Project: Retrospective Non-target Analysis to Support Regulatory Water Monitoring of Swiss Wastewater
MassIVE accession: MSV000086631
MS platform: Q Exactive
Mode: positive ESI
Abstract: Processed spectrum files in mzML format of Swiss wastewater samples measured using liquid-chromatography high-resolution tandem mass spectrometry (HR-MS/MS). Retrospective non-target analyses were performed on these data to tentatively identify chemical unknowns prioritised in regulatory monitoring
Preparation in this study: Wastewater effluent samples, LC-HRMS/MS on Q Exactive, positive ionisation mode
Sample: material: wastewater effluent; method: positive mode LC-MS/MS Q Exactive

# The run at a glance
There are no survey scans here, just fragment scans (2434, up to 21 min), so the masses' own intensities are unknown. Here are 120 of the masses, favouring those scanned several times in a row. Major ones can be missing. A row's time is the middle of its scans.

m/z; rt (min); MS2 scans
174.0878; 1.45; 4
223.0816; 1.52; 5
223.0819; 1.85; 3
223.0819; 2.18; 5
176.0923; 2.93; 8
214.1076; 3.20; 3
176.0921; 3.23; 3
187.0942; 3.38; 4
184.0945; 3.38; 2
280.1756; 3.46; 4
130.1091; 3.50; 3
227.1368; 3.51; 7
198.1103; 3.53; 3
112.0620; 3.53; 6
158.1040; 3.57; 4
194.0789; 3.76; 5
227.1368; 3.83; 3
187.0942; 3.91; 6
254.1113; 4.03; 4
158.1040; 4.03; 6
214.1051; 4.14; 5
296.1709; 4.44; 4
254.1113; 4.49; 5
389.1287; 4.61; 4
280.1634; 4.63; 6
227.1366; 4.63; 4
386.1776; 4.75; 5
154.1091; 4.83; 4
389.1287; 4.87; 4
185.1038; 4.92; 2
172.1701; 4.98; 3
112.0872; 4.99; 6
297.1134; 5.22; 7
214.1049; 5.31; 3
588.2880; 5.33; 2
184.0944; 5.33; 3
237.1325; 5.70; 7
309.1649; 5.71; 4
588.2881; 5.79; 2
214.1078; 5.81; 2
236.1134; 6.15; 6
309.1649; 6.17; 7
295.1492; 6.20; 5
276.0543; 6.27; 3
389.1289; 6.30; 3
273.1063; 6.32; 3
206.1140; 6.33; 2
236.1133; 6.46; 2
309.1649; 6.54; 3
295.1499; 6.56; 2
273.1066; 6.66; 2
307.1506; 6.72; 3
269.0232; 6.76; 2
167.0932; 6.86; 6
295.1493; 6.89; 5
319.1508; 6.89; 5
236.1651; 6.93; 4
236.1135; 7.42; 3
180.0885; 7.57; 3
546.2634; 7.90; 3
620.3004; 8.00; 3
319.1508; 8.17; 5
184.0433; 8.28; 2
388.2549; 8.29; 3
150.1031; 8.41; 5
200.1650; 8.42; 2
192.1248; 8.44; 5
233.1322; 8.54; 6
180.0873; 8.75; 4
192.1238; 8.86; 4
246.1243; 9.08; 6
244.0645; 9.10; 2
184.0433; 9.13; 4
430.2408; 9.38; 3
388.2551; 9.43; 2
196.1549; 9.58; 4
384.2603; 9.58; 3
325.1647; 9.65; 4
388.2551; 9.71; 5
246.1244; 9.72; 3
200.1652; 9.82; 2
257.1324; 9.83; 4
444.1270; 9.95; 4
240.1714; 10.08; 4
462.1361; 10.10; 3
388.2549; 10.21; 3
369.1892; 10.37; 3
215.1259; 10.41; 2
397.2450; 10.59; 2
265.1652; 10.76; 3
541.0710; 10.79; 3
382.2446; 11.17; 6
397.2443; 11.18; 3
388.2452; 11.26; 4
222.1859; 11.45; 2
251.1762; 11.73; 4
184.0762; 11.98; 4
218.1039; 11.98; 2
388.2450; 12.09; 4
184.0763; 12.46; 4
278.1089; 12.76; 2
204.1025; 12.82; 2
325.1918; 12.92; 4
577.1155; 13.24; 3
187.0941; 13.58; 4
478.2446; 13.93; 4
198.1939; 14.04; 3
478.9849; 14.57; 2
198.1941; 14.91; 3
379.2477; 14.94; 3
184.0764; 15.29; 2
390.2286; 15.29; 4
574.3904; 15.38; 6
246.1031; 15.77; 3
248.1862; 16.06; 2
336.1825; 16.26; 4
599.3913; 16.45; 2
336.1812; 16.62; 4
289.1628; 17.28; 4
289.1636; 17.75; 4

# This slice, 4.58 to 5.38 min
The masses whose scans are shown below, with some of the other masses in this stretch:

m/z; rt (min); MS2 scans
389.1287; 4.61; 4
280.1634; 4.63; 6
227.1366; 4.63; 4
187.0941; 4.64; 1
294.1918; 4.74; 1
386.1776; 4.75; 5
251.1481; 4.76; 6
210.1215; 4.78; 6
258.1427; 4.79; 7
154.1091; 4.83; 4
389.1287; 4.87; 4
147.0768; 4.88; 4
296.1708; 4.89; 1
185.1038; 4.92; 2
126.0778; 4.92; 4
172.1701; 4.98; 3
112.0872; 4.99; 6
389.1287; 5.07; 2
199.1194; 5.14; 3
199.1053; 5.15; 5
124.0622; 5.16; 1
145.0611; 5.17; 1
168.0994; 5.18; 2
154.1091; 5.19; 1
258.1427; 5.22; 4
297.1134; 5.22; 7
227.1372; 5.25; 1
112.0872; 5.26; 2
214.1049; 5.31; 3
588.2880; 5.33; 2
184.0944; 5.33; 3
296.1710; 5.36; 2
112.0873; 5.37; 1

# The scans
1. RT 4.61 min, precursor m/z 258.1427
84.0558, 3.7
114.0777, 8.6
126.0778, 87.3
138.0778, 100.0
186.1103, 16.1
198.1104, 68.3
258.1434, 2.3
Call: Best ion formula, uncertain: C7H16N9O2+.
Assigned peaks: m/z 258.1434 precursor | m/z 138.0778 C5H8N5+

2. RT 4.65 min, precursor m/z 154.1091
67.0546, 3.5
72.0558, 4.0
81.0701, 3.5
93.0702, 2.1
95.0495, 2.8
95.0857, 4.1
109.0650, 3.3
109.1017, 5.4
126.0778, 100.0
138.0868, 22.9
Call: Ion C6H12N5+, likely [M+H]+ of C6H11N5; structure open.

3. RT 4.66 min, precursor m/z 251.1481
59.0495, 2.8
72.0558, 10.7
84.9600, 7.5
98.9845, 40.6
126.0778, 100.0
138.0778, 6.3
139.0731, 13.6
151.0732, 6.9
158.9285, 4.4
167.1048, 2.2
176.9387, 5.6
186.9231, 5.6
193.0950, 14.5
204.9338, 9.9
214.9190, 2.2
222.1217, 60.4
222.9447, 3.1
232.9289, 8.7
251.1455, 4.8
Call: Composition C8H15N10+; not identified further. This ion alone may not settle the call.
Assigned peaks: m/z 251.1455 precursor | m/z 138.0778 C5H8N5+

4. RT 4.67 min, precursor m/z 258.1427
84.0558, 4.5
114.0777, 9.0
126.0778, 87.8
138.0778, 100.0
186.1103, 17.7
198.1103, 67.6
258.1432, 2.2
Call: Best ion formula, uncertain: C7H16N9O2+.
Assigned peaks: m/z 258.1432 precursor | m/z 138.0778 C5H8N5+ | m/z 84.0558 C3H6N3+

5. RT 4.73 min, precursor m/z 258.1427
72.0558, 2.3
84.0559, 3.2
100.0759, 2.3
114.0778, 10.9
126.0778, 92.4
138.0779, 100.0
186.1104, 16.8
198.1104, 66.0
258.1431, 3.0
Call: Best ion formula, uncertain: C7H16N9O2+.
Assigned peaks: m/z 258.1431 precursor | m/z 138.0779 C5H8N5+

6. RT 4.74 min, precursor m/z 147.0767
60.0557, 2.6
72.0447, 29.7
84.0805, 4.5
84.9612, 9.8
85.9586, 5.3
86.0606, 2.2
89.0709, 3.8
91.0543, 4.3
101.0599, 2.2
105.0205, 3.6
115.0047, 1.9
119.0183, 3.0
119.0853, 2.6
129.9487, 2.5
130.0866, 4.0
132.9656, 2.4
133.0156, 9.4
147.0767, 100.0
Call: Ion C5H11N2O3+, likely [M+H]+ of C5H10N2O3; structure open.

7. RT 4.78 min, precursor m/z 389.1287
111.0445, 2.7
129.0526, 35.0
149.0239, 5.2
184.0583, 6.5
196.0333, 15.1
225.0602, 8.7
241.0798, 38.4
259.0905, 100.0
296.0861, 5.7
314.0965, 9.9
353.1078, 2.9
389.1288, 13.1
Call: Tentatively CCOC(=O)NNC(=O)OCCOCCOC(=O)NNC(=O)OCC (C12H22N4O9, [M+Na]+). Class: Carboxylic acids and derivatives.
Assigned peaks: m/z 389.1288 precursor | m/z 314.0965 C10H17N3NaO7+ (loss of C2H5NO2) | m/z 296.0861 C10H15N3NaO6+ (loss of C2H7NO3) | m/z 259.0905 C8H16N2NaO6+ | m/z 241.0798 C8H14N2NaO5+ | m/z 196.0333 C5H7N3NaO4+ | m/z 184.0583 C6H11NNaO4+ | m/z 149.0239 C8H5O3+ | m/z 129.0526 C4H10NaO3+
Possible structures for C12H22N4O9 [M+Na]+ (probability): CCOC(=O)NNC(=O)OCCOCCOC(=O)NNC(=O)OCC, p=57% | none of these, p=43%

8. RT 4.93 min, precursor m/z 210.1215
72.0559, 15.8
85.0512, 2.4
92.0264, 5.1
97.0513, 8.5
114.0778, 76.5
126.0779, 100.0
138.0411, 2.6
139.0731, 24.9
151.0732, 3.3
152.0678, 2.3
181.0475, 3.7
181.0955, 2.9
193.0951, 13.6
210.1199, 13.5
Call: Composition C6H12N9+; not identified further.

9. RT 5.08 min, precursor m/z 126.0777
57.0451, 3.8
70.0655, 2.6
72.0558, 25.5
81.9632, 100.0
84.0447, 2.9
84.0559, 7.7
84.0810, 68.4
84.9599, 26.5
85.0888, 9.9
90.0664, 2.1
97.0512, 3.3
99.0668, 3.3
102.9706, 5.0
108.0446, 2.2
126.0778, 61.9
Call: Best ion formula, uncertain: C4H8N5+. This scan alone may not settle the call. Some main peaks are unassigned, so the spectrum may be mixed.

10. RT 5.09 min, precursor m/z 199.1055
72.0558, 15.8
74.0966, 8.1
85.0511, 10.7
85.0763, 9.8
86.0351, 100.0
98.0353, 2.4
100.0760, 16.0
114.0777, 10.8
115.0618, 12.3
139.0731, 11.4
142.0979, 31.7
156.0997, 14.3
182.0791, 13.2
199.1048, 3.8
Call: Precursor loses NH3 to 182.0791, HNCO to 156.0997. Small ions: 142.0979 C6H12N3O+, 100.0760 C5H10NO+, 85.0763 C4H9N2+, 74.0966 C4H12N+.

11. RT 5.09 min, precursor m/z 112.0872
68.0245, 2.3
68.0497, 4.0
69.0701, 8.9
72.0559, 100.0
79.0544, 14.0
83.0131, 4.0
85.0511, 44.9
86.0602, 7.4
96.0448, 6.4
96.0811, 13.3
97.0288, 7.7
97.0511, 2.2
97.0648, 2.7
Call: Best ion formula, uncertain: C5H10N3+. This spectrum alone may not be enough to confirm it.
Possible structures for C5H9N3 [M+H]+ (probability): Histamine, NCCc1c[nH]cn1, p=35% | none of these, p=65%

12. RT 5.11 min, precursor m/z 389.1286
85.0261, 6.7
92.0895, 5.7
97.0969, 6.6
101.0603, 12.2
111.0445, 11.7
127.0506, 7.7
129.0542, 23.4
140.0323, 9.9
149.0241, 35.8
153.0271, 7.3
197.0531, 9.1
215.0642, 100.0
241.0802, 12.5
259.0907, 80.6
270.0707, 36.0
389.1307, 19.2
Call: Ion C12H22N4NaO9+, likely [M+Na]+ of C12H22N4O9; structure open. This scan alone may not settle the call.
Assigned peaks: m/z 389.1307 precursor | m/z 270.0707 C8H13N3NaO6+ | m/z 259.0907 C8H16N2NaO6+ | m/z 241.0802 C8H14N2NaO5+ | m/z 215.0642 C6H12N2NaO5+ | m/z 153.0271 C4H6N2NaO3+ | m/z 149.0241 C8H5O3+ | m/z 140.0323 C4H7NNaO3+ | m/z 129.0542 C6H9O3+ | m/z 127.0506 C5H7N2O2+ | m/z 111.0445 C6H7O2+ | m/z 101.0603 C5H9O2+ | m/z 85.0261 C2H6NaO2+
Possible structures for C12H22N4O9 [M+Na]+ (probability): CCOC(=O)NNC(=O)OCCOCCOC(=O)NNC(=O)OCC, p=45% | none of these, p=55%

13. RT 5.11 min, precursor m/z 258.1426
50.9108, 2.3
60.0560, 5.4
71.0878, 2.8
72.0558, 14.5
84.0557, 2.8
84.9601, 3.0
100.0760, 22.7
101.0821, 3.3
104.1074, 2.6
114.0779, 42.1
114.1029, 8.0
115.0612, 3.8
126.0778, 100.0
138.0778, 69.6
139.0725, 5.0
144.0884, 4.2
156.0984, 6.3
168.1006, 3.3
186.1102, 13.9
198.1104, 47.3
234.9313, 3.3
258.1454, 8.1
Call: Best ion formula, uncertain: C7H16N9O2+.
Assigned peaks: m/z 258.1454 precursor | m/z 138.0778 C5H8N5+

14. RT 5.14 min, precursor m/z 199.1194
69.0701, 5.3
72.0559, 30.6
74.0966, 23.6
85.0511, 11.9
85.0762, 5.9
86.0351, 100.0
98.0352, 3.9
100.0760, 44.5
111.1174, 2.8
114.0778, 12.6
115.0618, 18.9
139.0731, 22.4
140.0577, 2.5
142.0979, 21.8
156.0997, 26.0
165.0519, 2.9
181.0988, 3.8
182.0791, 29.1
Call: Ion C8H15N4O2+, likely [M+H]+ of C8H14N4O2; structure open.
Assigned peaks: m/z 142.0979 C6H12N3O+ (loss of C2H3NO) | m/z 100.0760 C5H10NO+ (loss of C3H5N3O) | m/z 85.0762 C4H9N2+ | m/z 74.0966 C4H12N+ | m/z 69.0701 C5H9+

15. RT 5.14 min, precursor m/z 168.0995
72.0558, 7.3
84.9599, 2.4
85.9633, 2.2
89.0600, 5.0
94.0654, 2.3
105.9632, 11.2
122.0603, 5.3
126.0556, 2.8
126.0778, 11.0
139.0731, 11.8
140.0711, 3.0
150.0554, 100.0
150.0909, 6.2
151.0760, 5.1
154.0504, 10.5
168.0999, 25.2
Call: Best ion formula, uncertain: C5H10N7+. This spectrum alone may not be enough to confirm it. Some main peaks are unassigned, so the spectrum may be mixed.

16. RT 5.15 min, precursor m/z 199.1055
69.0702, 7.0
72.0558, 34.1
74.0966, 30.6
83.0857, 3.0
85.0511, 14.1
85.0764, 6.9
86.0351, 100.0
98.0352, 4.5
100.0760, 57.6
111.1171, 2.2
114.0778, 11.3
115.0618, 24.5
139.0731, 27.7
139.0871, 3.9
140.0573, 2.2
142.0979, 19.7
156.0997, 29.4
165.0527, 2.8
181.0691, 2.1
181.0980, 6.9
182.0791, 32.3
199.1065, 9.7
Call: Precursor loses NH3 to 182.0791, HNCO to 156.0997. Small ions: 142.0979 C6H12N3O+, 100.0760 C5H10NO+, 85.0764 C4H9N2+, 74.0966 C4H12N+, 69.0702 C5H9+.

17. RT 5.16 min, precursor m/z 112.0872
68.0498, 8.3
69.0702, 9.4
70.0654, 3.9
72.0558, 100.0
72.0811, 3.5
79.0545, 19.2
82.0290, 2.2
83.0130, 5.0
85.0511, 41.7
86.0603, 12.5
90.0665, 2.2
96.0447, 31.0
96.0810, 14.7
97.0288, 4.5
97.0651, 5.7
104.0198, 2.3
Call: Best ion formula, uncertain: C5H10N3+. This spectrum alone may not be enough to confirm it. Some main peaks are unassigned, so the spectrum may be mixed.

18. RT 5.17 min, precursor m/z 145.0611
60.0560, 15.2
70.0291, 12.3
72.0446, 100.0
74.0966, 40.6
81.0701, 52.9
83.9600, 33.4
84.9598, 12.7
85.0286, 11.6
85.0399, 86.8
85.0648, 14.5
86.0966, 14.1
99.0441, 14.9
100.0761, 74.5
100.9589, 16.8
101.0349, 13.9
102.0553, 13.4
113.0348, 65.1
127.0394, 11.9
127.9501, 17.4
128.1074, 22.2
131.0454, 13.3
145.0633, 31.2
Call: Ion C5H9N2O3+, likely [M+H]+ of C5H8N2O3; structure open.

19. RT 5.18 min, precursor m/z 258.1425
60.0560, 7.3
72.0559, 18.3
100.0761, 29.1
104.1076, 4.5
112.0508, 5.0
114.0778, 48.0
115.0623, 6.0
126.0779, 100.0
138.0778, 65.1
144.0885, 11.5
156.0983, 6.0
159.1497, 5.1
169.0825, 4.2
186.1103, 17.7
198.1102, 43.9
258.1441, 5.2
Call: Best ion formula, uncertain: C7H16N9O2+.
Assigned peaks: m/z 258.1441 precursor | m/z 138.0778 C5H8N5+

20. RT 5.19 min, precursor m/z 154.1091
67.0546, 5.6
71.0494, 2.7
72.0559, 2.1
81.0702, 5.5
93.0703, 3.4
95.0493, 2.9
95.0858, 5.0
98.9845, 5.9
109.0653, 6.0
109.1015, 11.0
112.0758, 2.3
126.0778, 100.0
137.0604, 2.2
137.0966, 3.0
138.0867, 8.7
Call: Ion C6H12N5+, likely [M+H]+ of C6H11N5; structure open.

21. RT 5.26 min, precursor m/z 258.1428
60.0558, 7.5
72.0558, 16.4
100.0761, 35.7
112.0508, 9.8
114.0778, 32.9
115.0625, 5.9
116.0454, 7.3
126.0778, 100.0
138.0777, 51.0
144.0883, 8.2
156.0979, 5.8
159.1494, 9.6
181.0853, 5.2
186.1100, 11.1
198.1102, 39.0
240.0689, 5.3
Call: Best ion formula, uncertain: C7H16N9O2+.
Assigned peaks: m/z 138.0777 C5H8N5+ | m/z 116.0454 C3H6N3O2+

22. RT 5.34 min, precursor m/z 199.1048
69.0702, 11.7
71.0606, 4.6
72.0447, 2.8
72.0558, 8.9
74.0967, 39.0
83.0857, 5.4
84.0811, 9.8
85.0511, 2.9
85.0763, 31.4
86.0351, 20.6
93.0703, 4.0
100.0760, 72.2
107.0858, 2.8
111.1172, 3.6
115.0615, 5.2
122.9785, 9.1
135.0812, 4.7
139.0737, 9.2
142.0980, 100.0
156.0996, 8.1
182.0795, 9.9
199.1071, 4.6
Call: Small ions: 100.0760 C5H10NO+, 85.0763 C4H9N2+, 84.0811 C5H10N+, 74.0967 C4H12N+, 69.0702 C5H9+.

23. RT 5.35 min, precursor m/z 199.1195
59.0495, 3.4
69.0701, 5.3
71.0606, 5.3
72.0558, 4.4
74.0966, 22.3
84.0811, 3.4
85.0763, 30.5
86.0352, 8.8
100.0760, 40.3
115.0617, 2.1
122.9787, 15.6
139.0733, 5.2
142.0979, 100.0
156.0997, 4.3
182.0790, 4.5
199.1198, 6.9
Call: [M+H]+ of C8H14N4O2; probably Mebicar, CN1C(=O)N(C)C2C1N(C)C(=O)N2C or a near isomer. Class: Azolidines.
Assigned peaks: m/z 199.1198 precursor | m/z 142.0979 C6H12N3O+ (loss of C2H3NO) | m/z 100.0760 C5H10NO+ (loss of C3H5N3O) | m/z 85.0763 C4H9N2+ | m/z 74.0966 C4H12N+ | m/z 71.0606 C3H7N2+ | m/z 69.0701 C5H9+
Possible structures for C8H14N4O2 [M+H]+ (probability): Mebicar, CN1C(=O)N(C)C2C1N(C)C(=O)N2C, p=34% | none of these, p=66%

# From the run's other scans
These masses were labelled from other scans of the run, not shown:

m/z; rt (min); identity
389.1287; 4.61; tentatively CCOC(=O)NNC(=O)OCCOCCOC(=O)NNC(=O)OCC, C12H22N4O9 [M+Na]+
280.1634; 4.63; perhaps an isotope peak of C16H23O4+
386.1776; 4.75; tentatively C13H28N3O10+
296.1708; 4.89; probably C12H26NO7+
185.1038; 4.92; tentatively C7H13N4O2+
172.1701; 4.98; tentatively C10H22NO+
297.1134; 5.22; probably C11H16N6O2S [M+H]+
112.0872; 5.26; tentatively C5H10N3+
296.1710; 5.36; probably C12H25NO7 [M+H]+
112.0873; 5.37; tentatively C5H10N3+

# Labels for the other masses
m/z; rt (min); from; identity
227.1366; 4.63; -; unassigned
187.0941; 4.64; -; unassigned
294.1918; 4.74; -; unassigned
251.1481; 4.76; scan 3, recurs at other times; probably C8H15N10+ (perhaps background, or a peak's tail)
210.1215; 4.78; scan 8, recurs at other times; C6H12N9+ (perhaps background, or a peak's tail)
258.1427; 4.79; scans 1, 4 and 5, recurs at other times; tentatively C7H16N9O2+ (perhaps background, or a peak's tail)
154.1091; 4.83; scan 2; probably C6H11N5 [M+H]+
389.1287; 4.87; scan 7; tentatively CCOC(=O)NNC(=O)OCCOCCOC(=O)NNC(=O)OCC, C12H22N4O9 [M+Na]+
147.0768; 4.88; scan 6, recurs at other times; probably C5H10N2O3 [M+H]+ (perhaps background, or a peak's tail)
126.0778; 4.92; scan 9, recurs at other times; tentatively C4H8N5+ (the spectrum may be mixed) (perhaps background, or a peak's tail)
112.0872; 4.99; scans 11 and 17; tentatively C5H10N3+
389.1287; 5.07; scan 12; probably C12H22N4O9 [M+Na]+
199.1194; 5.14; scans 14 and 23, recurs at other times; likely Mebicar or an isomer, C8H14N4O2 [M+H]+ (perhaps background, or a peak's tail)
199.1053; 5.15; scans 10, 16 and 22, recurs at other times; unassigned (perhaps background, or a peak's tail)
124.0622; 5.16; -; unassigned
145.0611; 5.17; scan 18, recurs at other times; probably C5H8N2O3 [M+H]+ (perhaps background, or a peak's tail)
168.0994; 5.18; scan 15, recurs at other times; tentatively C5H10N7+ (the spectrum may be mixed) (perhaps background, or a peak's tail)
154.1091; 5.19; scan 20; probably C6H11N5 [M+H]+
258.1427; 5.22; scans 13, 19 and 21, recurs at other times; tentatively C7H16N9O2+ (perhaps background, or a peak's tail)
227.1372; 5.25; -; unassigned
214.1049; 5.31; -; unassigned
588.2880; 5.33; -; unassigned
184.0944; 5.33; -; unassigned